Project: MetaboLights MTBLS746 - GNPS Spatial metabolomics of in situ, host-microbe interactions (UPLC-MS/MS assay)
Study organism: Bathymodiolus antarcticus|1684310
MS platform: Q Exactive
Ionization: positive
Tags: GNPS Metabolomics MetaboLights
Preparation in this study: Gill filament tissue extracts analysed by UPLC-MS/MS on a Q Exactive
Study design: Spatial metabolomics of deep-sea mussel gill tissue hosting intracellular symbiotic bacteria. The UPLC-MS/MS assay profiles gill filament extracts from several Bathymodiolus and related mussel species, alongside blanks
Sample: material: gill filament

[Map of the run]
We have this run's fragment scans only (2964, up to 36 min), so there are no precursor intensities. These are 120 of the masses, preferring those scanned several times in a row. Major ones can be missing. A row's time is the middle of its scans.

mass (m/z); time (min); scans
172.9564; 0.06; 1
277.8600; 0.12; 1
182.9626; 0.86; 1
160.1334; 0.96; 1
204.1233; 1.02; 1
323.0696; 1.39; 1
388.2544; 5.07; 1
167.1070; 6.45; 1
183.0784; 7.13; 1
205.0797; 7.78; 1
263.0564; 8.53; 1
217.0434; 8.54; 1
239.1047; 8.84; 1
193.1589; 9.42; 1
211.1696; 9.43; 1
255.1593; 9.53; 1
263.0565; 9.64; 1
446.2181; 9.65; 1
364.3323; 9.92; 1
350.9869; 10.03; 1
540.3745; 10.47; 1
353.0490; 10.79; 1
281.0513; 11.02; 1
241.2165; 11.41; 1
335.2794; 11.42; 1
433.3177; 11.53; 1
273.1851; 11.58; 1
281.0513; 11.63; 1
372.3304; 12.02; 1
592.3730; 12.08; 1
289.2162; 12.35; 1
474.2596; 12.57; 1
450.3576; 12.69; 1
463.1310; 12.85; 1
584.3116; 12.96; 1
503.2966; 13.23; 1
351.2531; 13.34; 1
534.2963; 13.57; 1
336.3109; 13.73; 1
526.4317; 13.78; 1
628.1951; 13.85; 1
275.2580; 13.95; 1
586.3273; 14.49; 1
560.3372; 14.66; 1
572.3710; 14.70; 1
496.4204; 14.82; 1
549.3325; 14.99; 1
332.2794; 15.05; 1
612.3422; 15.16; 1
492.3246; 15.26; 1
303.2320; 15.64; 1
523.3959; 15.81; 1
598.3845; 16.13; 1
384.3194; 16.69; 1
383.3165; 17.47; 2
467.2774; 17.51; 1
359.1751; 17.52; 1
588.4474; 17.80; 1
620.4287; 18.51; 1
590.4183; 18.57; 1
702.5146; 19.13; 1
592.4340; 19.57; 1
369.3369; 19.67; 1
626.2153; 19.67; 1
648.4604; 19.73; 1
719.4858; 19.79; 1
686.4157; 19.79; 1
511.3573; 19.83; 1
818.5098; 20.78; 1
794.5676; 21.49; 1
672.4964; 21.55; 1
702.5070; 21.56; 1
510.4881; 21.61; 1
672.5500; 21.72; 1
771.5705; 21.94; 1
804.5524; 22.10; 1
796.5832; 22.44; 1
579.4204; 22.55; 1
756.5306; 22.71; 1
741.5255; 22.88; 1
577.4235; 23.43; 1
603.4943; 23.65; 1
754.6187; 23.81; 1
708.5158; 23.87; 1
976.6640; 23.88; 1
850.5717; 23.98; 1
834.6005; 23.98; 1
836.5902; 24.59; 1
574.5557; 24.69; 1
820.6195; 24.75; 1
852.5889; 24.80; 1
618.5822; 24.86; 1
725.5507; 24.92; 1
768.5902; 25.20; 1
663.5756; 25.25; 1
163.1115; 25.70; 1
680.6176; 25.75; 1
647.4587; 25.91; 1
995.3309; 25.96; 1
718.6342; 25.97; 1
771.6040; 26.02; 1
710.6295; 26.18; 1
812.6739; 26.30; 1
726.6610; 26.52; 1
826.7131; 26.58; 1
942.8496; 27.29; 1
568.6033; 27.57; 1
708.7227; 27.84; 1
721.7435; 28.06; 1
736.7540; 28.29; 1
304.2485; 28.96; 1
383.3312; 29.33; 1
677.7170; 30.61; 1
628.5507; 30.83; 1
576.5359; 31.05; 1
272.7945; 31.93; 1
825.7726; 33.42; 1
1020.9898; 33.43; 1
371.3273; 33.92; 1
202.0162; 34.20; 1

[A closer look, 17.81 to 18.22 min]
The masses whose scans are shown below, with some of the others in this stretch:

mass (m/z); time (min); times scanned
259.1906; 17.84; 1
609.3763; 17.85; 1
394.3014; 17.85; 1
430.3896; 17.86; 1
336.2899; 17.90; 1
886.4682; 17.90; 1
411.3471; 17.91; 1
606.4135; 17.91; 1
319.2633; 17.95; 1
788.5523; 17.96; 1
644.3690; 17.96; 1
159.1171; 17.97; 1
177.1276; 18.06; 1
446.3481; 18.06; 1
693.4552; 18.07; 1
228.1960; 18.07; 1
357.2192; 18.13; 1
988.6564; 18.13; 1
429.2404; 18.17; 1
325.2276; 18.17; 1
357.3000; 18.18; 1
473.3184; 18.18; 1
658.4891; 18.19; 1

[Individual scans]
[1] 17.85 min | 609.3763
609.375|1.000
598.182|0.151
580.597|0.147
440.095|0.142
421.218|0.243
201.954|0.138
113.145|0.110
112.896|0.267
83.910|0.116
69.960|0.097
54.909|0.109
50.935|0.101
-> Ion formula probably C32H58KO8+. This ion alone may not settle the call.

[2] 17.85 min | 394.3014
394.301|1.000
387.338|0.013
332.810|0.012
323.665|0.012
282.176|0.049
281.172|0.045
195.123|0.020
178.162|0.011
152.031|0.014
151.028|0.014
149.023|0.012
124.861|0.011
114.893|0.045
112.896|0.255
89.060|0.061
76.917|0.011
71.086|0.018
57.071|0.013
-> By mass alone: 89.060 C4H9O2+, 71.086 C5H11+.

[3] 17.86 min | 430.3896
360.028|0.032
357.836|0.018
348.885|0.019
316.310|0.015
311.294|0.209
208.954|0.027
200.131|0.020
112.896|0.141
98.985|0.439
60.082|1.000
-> Ion formula probably C25H52NO4+. Estimated probability 0.85.
Annotated peaks:
  m/z 60.082 C3H10N+

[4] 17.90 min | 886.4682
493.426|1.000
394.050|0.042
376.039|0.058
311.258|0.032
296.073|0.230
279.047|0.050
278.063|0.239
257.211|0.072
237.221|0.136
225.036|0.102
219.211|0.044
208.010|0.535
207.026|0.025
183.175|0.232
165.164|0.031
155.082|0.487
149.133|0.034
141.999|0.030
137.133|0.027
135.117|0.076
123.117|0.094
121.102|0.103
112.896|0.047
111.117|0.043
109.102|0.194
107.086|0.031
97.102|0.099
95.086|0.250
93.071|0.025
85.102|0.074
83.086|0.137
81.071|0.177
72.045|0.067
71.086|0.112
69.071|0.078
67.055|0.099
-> By mass alone: 155.082 C7H11N2O2+, 135.117 C10H15+, 123.117 C9H15+, 121.102 C9H13+, 109.102 C8H13+, 97.102 C7H13+, 95.086 C7H11+, 85.102 C6H13+, 83.086 C6H11+, 81.071 C6H9+, 72.045 C3H6NO+, 71.086 C5H11+, 69.071 C5H9+, 67.055 C5H7+.

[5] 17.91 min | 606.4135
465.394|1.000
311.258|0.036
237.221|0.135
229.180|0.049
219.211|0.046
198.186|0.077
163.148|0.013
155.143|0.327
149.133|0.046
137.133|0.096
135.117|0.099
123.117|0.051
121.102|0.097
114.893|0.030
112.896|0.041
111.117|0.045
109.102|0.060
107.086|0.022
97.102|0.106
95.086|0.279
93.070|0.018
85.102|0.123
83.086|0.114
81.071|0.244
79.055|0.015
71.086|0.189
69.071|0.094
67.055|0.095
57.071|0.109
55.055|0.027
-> PE 26:1, C31H60NO8P, [M+H]+; phosphatidylethanolamine by its class-specific fragments. Sum composition; the individual chains are not resolved.
Annotated peaks:
  m/z 465.394 C29H53O4+
  m/z 237.221 C16H29O+
  m/z 229.180 C13H25O3+
  m/z 219.211 C16H27+
  m/z 198.186 C12H24NO+
  m/z 155.143 C10H19O+
  m/z 149.133 C11H17+
  m/z 137.133 C10H17+
  m/z 135.117 C10H15+
  m/z 123.117 C9H15+
  m/z 121.102 C9H13+
  m/z 111.117 C8H15+
  m/z 109.102 C8H13+
  m/z 97.102 C7H13+
  m/z 95.086 C7H11+
  m/z 85.102 C6H13+
  m/z 83.086 C6H11+
  m/z 81.071 C6H9+
  m/z 71.086 C5H11+
  m/z 69.071 C5H9+
  m/z 67.055 C5H7+
  m/z 57.071 C4H9+

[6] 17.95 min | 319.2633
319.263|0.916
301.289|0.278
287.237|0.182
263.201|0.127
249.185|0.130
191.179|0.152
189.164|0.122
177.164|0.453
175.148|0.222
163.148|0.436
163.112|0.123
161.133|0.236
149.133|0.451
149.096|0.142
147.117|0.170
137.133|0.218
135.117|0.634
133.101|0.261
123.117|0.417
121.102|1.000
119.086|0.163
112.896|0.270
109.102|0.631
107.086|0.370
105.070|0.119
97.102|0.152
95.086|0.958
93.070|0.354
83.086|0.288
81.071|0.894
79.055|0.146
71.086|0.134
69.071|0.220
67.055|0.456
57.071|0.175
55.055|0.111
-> The ion is C21H35O2+. Estimated probability 1.00.
Annotated peaks:
  m/z 319.263 C21H35O2+ precursor
  m/z 287.237 C20H31O+ loss of CH4O
  m/z 263.201 C17H27O2+ loss of C4H8
  m/z 249.185 C16H25O2+ loss of C5H10
  m/z 191.179 C14H23+
  m/z 189.164 C14H21+
  m/z 177.164 C13H21+
  m/z 175.148 C13H19+
  m/z 163.148 C12H19+
  m/z 163.112 C11H15O+
  m/z 161.133 C12H17+
  m/z 149.133 C11H17+
  m/z 149.096 C10H13O+
  m/z 147.117 C11H15+
  m/z 137.133 C10H17+
  m/z 135.117 C10H15+
  m/z 133.101 C10H13+
  m/z 123.117 C9H15+
  m/z 121.102 C9H13+
  m/z 119.086 C9H11+
  m/z 109.102 C8H13+
  m/z 107.086 C8H11+
  m/z 105.070 C8H9+
  m/z 97.102 C7H13+
  m/z 95.086 C7H11+
  m/z 93.070 C7H9+
  m/z 83.086 C6H11+
  m/z 81.071 C6H9+
  m/z 79.055 C6H7+
  m/z 71.086 C5H11+
  m/z 69.071 C5H9+
  m/z 67.055 C5H7+
  m/z 57.071 C4H9+
  m/z 55.055 C4H7+

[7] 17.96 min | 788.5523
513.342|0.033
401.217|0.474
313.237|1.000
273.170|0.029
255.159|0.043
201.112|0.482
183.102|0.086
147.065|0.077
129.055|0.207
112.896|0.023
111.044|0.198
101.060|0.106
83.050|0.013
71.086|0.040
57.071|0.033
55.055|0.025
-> C42H78NO12+; most likely C42H74O12 as [M+NH4]+. No structure assigned.

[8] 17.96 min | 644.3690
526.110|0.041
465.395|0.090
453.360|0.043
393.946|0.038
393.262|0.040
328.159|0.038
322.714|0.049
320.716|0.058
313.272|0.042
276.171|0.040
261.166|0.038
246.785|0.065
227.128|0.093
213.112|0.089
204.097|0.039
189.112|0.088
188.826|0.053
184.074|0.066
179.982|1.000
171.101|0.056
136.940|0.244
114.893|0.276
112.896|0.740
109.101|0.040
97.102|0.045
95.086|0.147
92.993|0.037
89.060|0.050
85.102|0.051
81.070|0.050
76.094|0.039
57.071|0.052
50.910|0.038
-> Elutes with scan 5, and the two masses fit one molecule, C31H60NO8P, as [M+H]+ there and [M+K]+ here. That would make the ion C31H60KNO8P+.

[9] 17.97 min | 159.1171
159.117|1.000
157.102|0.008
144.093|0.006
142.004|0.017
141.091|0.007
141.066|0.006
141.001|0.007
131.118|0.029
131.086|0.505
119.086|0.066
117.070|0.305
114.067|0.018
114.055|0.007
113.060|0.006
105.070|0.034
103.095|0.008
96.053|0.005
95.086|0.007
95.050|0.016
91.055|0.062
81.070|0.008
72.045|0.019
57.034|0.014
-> The ion is C12H15+. Estimated probability 1.00.
Annotated peaks:
  m/z 159.117 C12H15+ precursor
  m/z 131.086 C10H11+ loss of C2H4
  m/z 119.086 C9H11+ loss of C3H4
  m/z 117.070 C9H9+ loss of C3H6
  m/z 105.070 C8H9+ loss of C4H6
  m/z 91.055 C7H7+ loss of C5H8

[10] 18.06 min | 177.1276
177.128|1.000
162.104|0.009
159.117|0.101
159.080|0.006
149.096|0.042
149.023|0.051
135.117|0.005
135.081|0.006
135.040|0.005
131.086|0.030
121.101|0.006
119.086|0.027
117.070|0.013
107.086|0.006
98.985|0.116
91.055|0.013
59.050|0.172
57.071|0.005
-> The ion is C12H17O+. Estimated probability 0.98.
Annotated peaks:
  m/z 177.128 C12H17O+ precursor
  m/z 159.117 C12H15+ loss of H2O
  m/z 149.096 C10H13O+ loss of C2H4
  m/z 131.086 C10H11+ loss of C2H6O
  m/z 119.086 C9H11+ loss of C3H6O
  m/z 117.070 C9H9+ loss of C3H8O
  m/z 91.055 C7H7+ loss of C5H10O
  m/z 59.050 C3H7O+

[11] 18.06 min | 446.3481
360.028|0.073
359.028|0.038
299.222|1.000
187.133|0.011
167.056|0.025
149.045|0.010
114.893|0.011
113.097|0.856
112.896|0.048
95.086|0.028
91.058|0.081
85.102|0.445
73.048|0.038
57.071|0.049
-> Triheptanoin, C24H44O6, [M+NH4]+, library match (level 2). SMILES CCCCCCC(=O)OCC(COC(=O)CCCCCC)OC(=O)CCCCCC.
Annotated peaks:
  m/z 113.097 C7H13O+ (piece *C(=O)CCCCCC)
  m/z 95.086 C7H11+
  m/z 85.102 C6H13+ (piece *CCCCCC)
  m/z 57.071 C4H9+ (piece *CCCC)

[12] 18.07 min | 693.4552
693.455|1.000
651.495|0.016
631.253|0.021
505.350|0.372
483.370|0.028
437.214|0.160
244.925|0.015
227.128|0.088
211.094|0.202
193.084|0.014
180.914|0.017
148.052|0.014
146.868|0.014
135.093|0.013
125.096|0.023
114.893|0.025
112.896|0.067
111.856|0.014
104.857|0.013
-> Ion formula probably C37H66NaO10+.
Annotated peaks:
  m/z 693.455 C37H66NaO10+ precursor
  m/z 505.350 C28H50NaO6+
  m/z 483.370 C28H51O6+
  m/z 227.128 C12H19O4+
  m/z 211.094 C9H16NaO4+
  m/z 125.096 C8H13O+

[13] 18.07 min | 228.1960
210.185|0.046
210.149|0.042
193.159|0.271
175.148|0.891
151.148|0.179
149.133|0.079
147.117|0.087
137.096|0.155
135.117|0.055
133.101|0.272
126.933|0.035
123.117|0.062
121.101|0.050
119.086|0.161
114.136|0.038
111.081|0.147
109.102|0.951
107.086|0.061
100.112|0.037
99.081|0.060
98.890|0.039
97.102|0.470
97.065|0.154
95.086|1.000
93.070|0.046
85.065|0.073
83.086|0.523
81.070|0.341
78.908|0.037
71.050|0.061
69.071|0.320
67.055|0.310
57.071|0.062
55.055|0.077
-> The ion is C13H26NO2+. Estimated probability 1.00. Class: Fatty Acyls.
Annotated peaks:
  m/z 210.185 C13H24NO+ loss of H2O
  m/z 193.159 C13H21O+ loss of H2O + NH3
  m/z 175.148 C13H19+ loss of 2 H2O + NH3
  m/z 151.148 C11H19+ loss of C2H7NO2
  m/z 149.133 C11H17+
  m/z 147.117 C11H15+
  m/z 135.117 C10H15+
  m/z 133.101 C10H13+
  m/z 123.117 C9H15+
  m/z 121.101 C9H13+
  m/z 119.086 C9H11+
  m/z 111.081 C7H11O+
  m/z 109.102 C8H13+
  m/z 107.086 C8H11+
  m/z 99.081 C6H11O+
  m/z 97.102 C7H13+
  m/z 97.065 C6H9O+
  m/z 95.086 C7H11+
  m/z 93.070 C7H9+
  m/z 85.065 C5H9O+
  m/z 83.086 C6H11+
  m/z 81.070 C6H9+
  m/z 71.050 C4H7O+
  m/z 69.071 C5H9+
  m/z 67.055 C5H7+
  m/z 57.071 C4H9+
  m/z 55.055 C4H7+

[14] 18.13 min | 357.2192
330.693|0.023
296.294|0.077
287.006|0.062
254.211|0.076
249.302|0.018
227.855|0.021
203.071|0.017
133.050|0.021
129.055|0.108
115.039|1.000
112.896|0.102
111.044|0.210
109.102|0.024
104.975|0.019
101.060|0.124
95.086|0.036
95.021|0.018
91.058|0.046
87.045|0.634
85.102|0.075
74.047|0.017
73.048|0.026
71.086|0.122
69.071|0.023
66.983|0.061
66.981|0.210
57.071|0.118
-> Tentative formulas, best first: C19H34O4P+, score 0.14. By mass alone: 129.055 C6H9O3+, 115.039 C5H7O3+, 111.044 C6H7O2+, 101.060 C5H9O2+, 87.045 C4H7O2+, 85.102 C6H13+, 71.086 C5H11+.

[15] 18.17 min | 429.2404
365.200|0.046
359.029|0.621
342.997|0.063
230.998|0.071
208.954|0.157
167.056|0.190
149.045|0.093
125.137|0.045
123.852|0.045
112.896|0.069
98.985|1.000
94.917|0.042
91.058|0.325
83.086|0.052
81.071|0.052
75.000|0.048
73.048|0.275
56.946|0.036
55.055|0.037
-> Reads as siloxane background ion. Estimated probability 0.95.

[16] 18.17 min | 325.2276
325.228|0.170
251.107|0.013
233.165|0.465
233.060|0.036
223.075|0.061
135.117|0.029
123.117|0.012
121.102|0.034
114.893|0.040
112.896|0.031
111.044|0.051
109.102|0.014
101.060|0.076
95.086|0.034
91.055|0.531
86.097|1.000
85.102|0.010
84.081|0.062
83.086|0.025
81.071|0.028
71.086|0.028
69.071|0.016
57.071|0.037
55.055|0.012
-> Likely Denatonium, CC[N+](CC)(CC(=O)Nc1c(C)cccc1C)Cc1ccccc1 (C21H29N2O, [M]+). Estimated probability 0.89.
Annotated peaks:
  m/z 325.228 C21H29N2O+ precursor
  m/z 233.165 C14H21N2O+ loss of C7H8
  m/z 91.055 C7H7+ benzyl/tropylium
  m/z 86.097 C5H12N+
  m/z 84.081 C5H10N+
Ranked candidates for C21H29N2O [M]+:
  Denatonium, CC[N+](CC)(CC(=O)Nc1c(C)cccc1C)Cc1ccccc1, p=0.89
  other, p=0.11

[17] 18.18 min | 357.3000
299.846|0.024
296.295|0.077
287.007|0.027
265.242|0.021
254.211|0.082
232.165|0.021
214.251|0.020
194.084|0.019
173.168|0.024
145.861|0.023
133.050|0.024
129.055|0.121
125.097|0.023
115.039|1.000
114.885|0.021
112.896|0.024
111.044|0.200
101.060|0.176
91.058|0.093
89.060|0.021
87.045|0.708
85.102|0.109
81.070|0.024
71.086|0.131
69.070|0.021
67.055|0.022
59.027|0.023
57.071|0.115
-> C21H41O4+; most likely C21H40O4 as [M+H]+. No structure assigned. Estimated probability 0.99. Class: Fatty Acyls.
Annotated peaks:
  m/z 129.055 C6H9O3+
  m/z 115.039 C5H7O3+
  m/z 111.044 C6H7O2+
  m/z 101.060 C5H9O2+
  m/z 87.045 C4H7O2+
  m/z 85.102 C6H13+
  m/z 71.086 C5H11+
  m/z 57.071 C4H9+
Ranked candidates for C21H40O4 [M+H]+:
  5-hexadecoxy-5-oxopentanoic acid, CCCCCCCCCCCCCCCCOC(=O)CCCC(=O)O, p=0.18
  bis(2-ethylhexyl) pentanedioate, CCCCC(CC)COC(=O)CCCC(=O)OCC(CC)CCCC, p=0.14
  other, p=0.68

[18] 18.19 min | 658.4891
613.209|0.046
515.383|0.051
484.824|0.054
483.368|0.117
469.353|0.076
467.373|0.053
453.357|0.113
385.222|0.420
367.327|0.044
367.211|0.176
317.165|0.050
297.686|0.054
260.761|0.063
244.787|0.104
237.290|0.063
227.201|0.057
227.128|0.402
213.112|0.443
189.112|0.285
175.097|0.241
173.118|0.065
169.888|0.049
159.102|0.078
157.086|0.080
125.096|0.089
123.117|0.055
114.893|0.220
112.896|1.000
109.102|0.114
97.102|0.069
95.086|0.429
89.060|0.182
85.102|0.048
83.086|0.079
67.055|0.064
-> Ion formula probably C36H68NO9+.

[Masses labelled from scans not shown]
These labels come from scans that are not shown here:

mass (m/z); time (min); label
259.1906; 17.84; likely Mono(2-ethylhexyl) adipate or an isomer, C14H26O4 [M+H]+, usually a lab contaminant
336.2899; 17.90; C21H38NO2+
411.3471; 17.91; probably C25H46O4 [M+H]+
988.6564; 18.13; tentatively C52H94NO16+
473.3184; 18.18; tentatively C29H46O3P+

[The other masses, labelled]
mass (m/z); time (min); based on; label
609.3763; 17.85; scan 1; tentatively C32H58KO8+
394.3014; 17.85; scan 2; unknown
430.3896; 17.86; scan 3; tentatively C25H52NO4+
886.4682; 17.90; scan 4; unknown
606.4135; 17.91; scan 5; PE 26:1, C31H60NO8P [M+H]+
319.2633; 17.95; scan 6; C21H35O2+
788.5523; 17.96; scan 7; probably C42H74O12 [M+NH4]+
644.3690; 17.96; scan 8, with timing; probably [M+K]+ of the molecule that gives 606.4135 (PE 26:1)
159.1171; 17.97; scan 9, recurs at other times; C12H15+ (perhaps background, or a peak's tail)
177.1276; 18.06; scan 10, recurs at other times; C12H17O+ (perhaps background, or a peak's tail)
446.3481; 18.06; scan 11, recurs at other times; putatively Triheptanoin, C24H44O6 [M+NH4]+, often an added standard (perhaps background, or a peak's tail)
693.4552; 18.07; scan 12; tentatively C37H66NaO10+
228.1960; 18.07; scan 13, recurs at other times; C13H26NO2+ (perhaps background, or a peak's tail)
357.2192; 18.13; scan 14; unknown
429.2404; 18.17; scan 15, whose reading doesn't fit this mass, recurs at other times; unknown (perhaps background, or a peak's tail)
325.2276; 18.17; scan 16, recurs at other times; likely Denatonium, C21H29N2O [M]+, usually a lab contaminant (perhaps background, or a peak's tail)
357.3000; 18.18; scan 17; probably C21H40O4 [M+H]+
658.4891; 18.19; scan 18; tentatively C36H68NO9+

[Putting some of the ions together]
- At 17.91 min, 2 masses probably come from one molecule, PE 26:1 (C31H60NO8P): 606.4135 [M+H]+ and 644.3690 [M+K]+.